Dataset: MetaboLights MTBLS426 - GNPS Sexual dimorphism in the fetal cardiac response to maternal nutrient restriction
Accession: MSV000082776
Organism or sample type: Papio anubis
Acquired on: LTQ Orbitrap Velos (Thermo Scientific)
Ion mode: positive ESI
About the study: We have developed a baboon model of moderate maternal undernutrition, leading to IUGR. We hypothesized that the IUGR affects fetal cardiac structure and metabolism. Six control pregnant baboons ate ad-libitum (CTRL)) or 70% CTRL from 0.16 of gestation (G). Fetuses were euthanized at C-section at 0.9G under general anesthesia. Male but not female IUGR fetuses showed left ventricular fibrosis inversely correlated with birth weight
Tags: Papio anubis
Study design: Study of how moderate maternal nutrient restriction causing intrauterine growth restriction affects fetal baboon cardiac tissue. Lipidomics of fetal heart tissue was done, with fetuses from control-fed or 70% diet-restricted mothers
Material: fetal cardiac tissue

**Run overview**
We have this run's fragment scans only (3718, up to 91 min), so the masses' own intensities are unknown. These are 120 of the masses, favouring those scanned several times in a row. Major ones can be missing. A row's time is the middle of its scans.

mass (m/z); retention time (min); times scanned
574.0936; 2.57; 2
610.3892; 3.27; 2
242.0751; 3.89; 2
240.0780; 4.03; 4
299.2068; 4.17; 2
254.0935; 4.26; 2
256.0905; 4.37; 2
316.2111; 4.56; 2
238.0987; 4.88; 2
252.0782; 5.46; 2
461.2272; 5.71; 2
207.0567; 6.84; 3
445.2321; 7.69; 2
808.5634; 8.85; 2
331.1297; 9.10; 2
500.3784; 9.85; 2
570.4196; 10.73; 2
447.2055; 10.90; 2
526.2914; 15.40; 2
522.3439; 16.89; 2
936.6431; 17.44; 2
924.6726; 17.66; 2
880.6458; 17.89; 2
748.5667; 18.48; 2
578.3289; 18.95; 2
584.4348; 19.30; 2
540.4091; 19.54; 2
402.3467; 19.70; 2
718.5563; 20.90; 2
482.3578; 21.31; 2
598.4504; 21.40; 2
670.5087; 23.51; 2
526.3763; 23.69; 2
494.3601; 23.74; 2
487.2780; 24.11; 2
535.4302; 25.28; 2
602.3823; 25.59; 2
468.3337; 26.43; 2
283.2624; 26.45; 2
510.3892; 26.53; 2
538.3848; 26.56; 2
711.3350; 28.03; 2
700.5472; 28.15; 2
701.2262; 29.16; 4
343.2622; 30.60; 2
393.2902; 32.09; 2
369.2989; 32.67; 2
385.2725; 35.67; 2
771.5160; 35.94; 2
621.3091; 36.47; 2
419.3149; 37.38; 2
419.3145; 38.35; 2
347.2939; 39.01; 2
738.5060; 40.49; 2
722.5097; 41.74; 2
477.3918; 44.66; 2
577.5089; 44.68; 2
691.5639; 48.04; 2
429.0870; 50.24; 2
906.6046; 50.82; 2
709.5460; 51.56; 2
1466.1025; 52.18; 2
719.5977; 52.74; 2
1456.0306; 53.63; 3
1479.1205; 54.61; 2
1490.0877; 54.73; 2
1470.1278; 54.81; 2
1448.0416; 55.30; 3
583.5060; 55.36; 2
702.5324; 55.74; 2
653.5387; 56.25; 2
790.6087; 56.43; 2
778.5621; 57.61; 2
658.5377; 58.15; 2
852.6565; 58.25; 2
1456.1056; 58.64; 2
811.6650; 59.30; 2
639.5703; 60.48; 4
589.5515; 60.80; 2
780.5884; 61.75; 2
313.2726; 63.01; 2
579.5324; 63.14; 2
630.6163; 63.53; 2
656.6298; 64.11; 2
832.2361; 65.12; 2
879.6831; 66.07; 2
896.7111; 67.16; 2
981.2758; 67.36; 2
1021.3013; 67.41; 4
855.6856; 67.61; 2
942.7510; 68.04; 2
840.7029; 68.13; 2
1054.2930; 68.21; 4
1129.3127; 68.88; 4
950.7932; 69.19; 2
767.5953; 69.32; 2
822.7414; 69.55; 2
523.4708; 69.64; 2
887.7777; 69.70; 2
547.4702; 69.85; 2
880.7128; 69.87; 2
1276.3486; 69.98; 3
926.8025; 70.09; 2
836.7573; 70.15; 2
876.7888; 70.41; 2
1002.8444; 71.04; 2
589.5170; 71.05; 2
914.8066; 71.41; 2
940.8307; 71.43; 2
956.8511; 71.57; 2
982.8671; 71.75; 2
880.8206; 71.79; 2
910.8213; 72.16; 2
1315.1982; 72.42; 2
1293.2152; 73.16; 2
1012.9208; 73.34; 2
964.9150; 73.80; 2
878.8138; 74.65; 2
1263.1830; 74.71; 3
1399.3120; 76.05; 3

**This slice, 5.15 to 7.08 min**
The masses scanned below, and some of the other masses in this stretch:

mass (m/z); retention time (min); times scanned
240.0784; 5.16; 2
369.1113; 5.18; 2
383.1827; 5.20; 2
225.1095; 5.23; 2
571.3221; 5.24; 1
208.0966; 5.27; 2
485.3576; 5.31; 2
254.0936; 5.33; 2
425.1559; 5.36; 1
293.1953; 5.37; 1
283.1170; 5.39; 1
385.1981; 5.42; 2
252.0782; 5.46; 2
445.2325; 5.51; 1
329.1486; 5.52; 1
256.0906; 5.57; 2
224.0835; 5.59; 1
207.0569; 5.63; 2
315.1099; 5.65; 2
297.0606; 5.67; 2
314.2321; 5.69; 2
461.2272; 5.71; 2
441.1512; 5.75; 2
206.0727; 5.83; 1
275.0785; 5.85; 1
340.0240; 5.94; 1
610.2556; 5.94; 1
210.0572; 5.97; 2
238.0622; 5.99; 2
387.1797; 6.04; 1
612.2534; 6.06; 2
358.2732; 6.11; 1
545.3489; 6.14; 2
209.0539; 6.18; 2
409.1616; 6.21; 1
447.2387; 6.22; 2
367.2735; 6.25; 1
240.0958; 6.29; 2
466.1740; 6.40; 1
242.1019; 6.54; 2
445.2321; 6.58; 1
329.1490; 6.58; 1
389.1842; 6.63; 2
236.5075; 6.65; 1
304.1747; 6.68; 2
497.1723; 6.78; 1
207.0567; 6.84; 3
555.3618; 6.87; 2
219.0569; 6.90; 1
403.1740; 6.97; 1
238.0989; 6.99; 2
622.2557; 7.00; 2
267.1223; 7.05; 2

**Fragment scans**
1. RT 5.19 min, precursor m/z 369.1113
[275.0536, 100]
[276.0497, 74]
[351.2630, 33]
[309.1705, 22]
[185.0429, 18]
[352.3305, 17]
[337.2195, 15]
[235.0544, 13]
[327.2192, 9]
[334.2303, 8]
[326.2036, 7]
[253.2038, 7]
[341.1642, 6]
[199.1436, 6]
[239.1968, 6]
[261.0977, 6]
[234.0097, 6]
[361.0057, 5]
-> Composition C24H17O4+; not identified further. This scan alone may not settle the call. Much of the strong signal is not assigned to this ion.

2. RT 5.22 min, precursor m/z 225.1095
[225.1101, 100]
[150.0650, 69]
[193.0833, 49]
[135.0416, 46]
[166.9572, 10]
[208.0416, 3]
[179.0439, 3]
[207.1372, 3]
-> Neutral losses: CH4O to 193.0833.

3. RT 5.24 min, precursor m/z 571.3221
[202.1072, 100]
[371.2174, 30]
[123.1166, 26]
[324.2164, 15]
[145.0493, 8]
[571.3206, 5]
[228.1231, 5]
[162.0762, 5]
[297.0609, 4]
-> Low-mass fragments fit 123.1166 C9H15+. Candidate ion formulas, none certain: C28H47N2O10+ 0.16.

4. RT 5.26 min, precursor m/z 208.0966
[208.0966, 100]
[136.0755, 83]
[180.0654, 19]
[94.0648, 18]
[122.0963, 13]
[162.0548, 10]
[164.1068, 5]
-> Tentatively ethyl 4-acetamidobenzoate, CCOC(=O)c1ccc(NC(C)=O)cc1 (C11H13NO3, [M+H]+). Class: Benzene and substituted derivatives.
Assigned peaks:
94.0648 = C6H8N+
122.0963 = C8H12N+ loss of C3H2O3
136.0755 = C8H10NO+ loss of C3H4O2
162.0548 = C9H8NO2+ loss of C2H6O
164.1068 = C10H14NO+ loss of CO2
180.0654 = C9H10NO3+ loss of C2H4
208.0966 = C11H14NO3+ (precursor)
Possible structures for C11H13NO3 [M+H]+ (probability):
0.70 ethyl 4-acetamidobenzoate, CCOC(=O)c1ccc(NC(C)=O)cc1
0.30 something else

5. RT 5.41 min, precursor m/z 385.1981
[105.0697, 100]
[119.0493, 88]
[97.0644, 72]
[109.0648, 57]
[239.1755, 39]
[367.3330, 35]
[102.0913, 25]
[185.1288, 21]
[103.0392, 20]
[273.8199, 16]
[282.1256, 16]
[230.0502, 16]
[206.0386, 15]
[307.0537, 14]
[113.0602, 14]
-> Tentatively Hydrocortisone, CC12CCC(=O)C=C1CCC1C2C(O)CC2(C)C1CCC2(O)C(=O)CO or a related isomer (C21H30O5, [M+Na]+). Another ion of the same compound would help confirm this.
Assigned peaks:
97.0644 = C6H9O+
103.0392 = C4H7O3+
105.0697 = C8H9+
109.0648 = C7H9O+
113.0602 = C6H9O2+
119.0493 = C8H7O+

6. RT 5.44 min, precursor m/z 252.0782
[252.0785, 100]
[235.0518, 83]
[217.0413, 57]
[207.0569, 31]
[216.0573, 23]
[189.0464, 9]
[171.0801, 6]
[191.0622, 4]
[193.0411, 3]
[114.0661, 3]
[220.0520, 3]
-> Best ion formula, uncertain: C13H15ClNO2+.
Assigned peaks:
171.0801 = C12H11O+ loss of CH4ClNO
189.0464 = C12H10Cl+ loss of CH5NO2
191.0622 = C12H12Cl+ loss of CH3NO2
207.0569 = C12H12ClO+ loss of CH3NO
216.0573 = C13H11ClN+ loss of 2 H2O
217.0413 = C13H10ClO+ loss of H2O + NH3
235.0518 = C13H12ClO2+ loss of NH3
252.0785 = C13H15ClNO2+ (precursor)

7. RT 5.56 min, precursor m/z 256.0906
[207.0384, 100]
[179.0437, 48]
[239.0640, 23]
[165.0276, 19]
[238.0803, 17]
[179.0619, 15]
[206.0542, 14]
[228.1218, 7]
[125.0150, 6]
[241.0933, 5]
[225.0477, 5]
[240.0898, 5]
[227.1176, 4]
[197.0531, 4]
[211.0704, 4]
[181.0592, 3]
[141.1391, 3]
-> Neutral losses: NH3 to 239.0640, H2O to 238.0803, C3H9NO2 to 165.0276.

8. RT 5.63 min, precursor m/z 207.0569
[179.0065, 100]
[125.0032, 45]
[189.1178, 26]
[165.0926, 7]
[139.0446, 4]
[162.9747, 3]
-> Composition C12H12ClO+; not identified further. This scan alone may not settle the call. Much of the strong signal is not assigned to this ion.

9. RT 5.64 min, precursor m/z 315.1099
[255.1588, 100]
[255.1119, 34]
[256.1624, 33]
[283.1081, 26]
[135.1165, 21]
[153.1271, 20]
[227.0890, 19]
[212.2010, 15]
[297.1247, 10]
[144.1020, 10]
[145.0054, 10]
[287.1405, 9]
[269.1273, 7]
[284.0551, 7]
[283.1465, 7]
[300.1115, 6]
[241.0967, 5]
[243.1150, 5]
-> Low-mass fragments fit 144.1020 C7H14NO2+, 135.1165 C10H15+.

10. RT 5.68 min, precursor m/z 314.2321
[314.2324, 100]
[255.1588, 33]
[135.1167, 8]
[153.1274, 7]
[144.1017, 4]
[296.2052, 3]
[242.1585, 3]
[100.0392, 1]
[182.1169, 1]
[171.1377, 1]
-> Composition C17H32NO4+; not identified further. Class: Fatty Acyls.
Assigned peaks:
135.1167 = C10H15+
144.1017 = C7H14NO2+
153.1274 = C10H17O+
255.1588 = C14H23O4+ loss of C3H9N
314.2324 = C17H32NO4+ (precursor)

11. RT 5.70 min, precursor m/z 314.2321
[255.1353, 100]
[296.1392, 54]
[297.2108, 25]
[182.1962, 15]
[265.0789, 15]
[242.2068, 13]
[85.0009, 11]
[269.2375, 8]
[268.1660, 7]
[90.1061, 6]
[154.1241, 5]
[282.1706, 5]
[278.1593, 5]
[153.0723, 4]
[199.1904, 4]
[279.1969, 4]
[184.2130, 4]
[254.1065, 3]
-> Composition C17H32NO4+; not identified further. This scan alone may not settle the call. Much of the strong signal is not assigned to this ion.

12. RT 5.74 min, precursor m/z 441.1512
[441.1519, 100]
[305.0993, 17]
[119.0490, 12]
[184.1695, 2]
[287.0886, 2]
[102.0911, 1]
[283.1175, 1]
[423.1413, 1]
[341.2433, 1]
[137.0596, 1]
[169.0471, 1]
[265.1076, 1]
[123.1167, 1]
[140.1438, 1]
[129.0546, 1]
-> C22H26NaO8+; most likely C22H26O8 as [M+Na]+. No structure assigned.
Assigned peaks:
119.0490 = C8H7O+
137.0596 = C8H9O2+
283.1175 = C14H19O6+
287.0886 = C14H16NaO5+
305.0993 = C14H18NaO6+
423.1413 = C22H24NaO7+ loss of H2O
441.1519 = C22H26NaO8+ (precursor)

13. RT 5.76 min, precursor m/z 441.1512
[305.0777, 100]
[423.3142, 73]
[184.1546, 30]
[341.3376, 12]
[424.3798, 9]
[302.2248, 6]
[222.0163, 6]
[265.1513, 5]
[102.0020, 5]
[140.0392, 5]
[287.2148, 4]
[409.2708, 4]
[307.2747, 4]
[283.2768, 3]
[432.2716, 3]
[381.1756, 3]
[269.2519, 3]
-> Composition C22H26NaO8+; not identified further. This scan alone may not settle the call.

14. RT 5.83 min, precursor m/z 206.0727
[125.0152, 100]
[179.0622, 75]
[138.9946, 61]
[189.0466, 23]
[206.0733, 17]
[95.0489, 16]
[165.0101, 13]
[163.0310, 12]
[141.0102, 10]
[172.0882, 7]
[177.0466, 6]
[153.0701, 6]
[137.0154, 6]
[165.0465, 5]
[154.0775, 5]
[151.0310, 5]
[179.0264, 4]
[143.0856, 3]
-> Likely Norketamine, NC1(c2ccccc2Cl)CCCCC1=O (C12H14ClNO, [M+H-H2O]+).
Assigned peaks:
125.0152 = C7H6Cl+ chlorobenzyl
137.0154 = C8H6Cl+ loss of C4H7N
151.0310 = C9H8Cl+ loss of C3H5N
163.0310 = C10H8Cl+ loss of C2H5N
165.0465 = C10H10Cl+ loss of C2H3N
177.0466 = C11H10Cl+ loss of CH3N
179.0622 = C11H12Cl+ loss of HCN
189.0466 = C12H10Cl+ loss of NH3
206.0733 = C12H13ClN+ (precursor)
Possible structures for C12H14ClNO [M+H-H2O]+ (probability):
0.84 Norketamine, NC1(c2ccccc2Cl)CCCCC1=O
0.16 something else

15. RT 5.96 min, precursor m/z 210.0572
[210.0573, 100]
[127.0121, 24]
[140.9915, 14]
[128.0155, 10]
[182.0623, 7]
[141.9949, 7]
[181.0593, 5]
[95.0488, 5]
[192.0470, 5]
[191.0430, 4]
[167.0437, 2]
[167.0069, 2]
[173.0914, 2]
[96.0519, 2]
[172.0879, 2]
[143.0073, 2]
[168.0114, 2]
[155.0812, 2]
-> Reads as iron adduct ion (FeC9H16NO+).

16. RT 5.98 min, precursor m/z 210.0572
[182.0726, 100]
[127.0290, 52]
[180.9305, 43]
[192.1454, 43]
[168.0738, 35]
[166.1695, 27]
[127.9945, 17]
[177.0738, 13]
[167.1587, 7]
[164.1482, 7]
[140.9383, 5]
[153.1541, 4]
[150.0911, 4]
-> Reads as iron adduct ion (FeC9H16NO+). This scan alone may not settle the call.

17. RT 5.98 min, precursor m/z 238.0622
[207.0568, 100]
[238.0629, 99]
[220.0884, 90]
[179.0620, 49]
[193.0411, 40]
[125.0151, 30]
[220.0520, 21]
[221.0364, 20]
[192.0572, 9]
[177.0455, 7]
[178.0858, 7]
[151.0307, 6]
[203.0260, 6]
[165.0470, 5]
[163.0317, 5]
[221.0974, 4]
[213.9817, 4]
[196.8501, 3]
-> Composition C12H13ClNO2+; not identified further.

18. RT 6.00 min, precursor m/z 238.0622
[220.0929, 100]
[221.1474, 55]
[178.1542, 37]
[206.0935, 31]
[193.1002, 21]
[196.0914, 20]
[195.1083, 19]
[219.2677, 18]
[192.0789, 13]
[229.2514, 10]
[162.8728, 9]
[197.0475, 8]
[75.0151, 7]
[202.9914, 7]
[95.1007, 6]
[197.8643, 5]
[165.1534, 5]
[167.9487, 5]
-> Composition C12H13ClNO2+; not identified further. This scan alone may not settle the call. Much of the strong signal is not assigned to this ion.

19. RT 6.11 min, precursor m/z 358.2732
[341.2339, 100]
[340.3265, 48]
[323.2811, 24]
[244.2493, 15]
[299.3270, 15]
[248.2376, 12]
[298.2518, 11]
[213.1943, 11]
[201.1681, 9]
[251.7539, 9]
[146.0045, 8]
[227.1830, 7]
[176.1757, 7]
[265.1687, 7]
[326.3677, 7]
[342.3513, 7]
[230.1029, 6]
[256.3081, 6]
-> Best ion formula, uncertain: C23H36NO2+.

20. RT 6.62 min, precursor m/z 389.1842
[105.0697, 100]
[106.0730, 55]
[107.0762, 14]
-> Low-mass fragments fit 105.0697 C8H9+. Candidate ion formulas, none certain: C24H25N2O3+ 0.53. If right, neutral C24H24N2O3, [M+H]+.

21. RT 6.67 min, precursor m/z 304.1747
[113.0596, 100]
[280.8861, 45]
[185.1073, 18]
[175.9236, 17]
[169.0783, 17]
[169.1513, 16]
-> Tentatively C=C(C)C(=O)OCCOCCOCCOC(=O)C(=C)C (C14H22O6, [M+NH4]+).

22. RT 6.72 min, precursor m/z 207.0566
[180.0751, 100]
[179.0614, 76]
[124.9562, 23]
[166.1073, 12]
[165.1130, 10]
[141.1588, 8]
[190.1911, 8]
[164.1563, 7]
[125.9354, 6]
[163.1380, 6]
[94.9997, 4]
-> Composition C12H12ClO+; not identified further. This scan alone may not settle the call. Much of the strong signal is not assigned to this ion.

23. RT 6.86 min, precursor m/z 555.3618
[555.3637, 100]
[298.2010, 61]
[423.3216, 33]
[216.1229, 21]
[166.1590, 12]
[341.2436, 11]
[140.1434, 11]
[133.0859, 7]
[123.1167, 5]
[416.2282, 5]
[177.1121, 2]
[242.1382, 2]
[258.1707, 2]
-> Neutral losses: C5H8O4 to 423.3216. Low-mass fragments fit 166.1590 C11H20N+, 140.1434 C9H18N+, 133.0859 C6H13O3+, 123.1167 C9H15+. Candidate ion formulas, none certain: C29H51N2O8+ 0.42.

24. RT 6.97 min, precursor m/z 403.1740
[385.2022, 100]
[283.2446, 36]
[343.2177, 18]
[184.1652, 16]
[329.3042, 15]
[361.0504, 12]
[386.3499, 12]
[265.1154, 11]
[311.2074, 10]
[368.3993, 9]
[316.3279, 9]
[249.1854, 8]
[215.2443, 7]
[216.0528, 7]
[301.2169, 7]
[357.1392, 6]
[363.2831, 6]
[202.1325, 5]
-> Best ion formula, uncertain: C22H27O7+. Much of the strong signal is not assigned to this ion.

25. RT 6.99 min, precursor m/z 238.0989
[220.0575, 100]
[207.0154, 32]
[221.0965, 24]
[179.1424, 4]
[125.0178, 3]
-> Composition C13H17ClNO+; not identified further. This scan alone may not settle the call. Much of the strong signal is not assigned to this ion.

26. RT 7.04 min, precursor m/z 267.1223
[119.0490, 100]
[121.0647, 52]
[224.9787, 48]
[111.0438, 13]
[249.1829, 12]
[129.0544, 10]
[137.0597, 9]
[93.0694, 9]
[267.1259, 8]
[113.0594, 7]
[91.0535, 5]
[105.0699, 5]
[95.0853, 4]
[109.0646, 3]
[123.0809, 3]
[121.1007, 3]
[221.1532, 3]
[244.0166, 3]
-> Best ion formula, uncertain: C14H19O5+.
Assigned peaks:
91.0535 = C7H7+
93.0694 = C7H9+
105.0699 = C8H9+
111.0438 = C6H7O2+
113.0594 = C6H9O2+
119.0490 = C8H7O+
121.0647 = C8H9O+
129.0544 = C6H9O3+
137.0597 = C8H9O2+

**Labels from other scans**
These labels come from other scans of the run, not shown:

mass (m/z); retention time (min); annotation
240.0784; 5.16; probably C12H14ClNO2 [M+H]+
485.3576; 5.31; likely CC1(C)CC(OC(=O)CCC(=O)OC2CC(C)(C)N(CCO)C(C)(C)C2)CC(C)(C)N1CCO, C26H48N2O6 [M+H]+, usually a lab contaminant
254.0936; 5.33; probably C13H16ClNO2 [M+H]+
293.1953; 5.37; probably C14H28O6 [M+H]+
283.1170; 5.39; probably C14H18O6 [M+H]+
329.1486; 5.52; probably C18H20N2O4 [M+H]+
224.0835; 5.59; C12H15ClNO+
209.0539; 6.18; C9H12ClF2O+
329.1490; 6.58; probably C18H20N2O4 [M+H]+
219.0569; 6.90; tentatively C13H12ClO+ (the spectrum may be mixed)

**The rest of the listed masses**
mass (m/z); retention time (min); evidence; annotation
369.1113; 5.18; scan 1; probably C24H17O4+ (the spectrum may be mixed)
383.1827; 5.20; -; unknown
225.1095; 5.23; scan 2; unknown
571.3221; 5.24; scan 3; unknown
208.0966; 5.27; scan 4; tentatively ethyl 4-acetamidobenzoate, C11H13NO3 [M+H]+
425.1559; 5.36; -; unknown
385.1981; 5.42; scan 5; tentatively Hydrocortisone or an isomer, C21H30O5 [M+Na]+
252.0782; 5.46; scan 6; tentatively C13H15ClNO2+
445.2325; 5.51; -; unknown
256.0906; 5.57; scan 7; unknown
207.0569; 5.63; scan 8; probably C12H12ClO+ (the spectrum may be mixed)
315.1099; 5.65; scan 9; unknown
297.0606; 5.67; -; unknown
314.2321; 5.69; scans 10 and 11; C17H32NO4+
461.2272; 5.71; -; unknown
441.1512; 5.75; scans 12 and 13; probably C22H26O8 [M+Na]+
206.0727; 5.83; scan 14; likely Norketamine, C12H14ClNO [M+H-H2O]+
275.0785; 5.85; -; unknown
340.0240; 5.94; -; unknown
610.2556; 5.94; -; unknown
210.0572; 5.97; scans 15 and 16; probably an iron adduct ion
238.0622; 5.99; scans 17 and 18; probably C12H13ClNO2+
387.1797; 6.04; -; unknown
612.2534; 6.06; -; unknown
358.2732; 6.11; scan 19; tentatively C23H36NO2+
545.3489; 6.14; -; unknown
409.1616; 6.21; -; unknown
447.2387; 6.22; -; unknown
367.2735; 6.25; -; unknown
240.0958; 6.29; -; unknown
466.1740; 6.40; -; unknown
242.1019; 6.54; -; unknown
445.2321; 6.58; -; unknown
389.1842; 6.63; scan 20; unknown
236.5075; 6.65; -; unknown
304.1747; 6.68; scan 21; tentatively C=C(C)C(=O)OCCOCCOCCOC(=O)C(=C)C, C14H22O6 [M+NH4]+, usually a lab contaminant
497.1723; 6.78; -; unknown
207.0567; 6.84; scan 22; probably C12H12ClO+ (the spectrum may be mixed)
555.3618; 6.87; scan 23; unknown
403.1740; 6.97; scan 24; tentatively C22H27O7+ (the spectrum may be mixed)
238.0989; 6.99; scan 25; probably C13H17ClNO+ (the spectrum may be mixed)
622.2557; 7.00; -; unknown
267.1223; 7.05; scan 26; tentatively C14H19O5+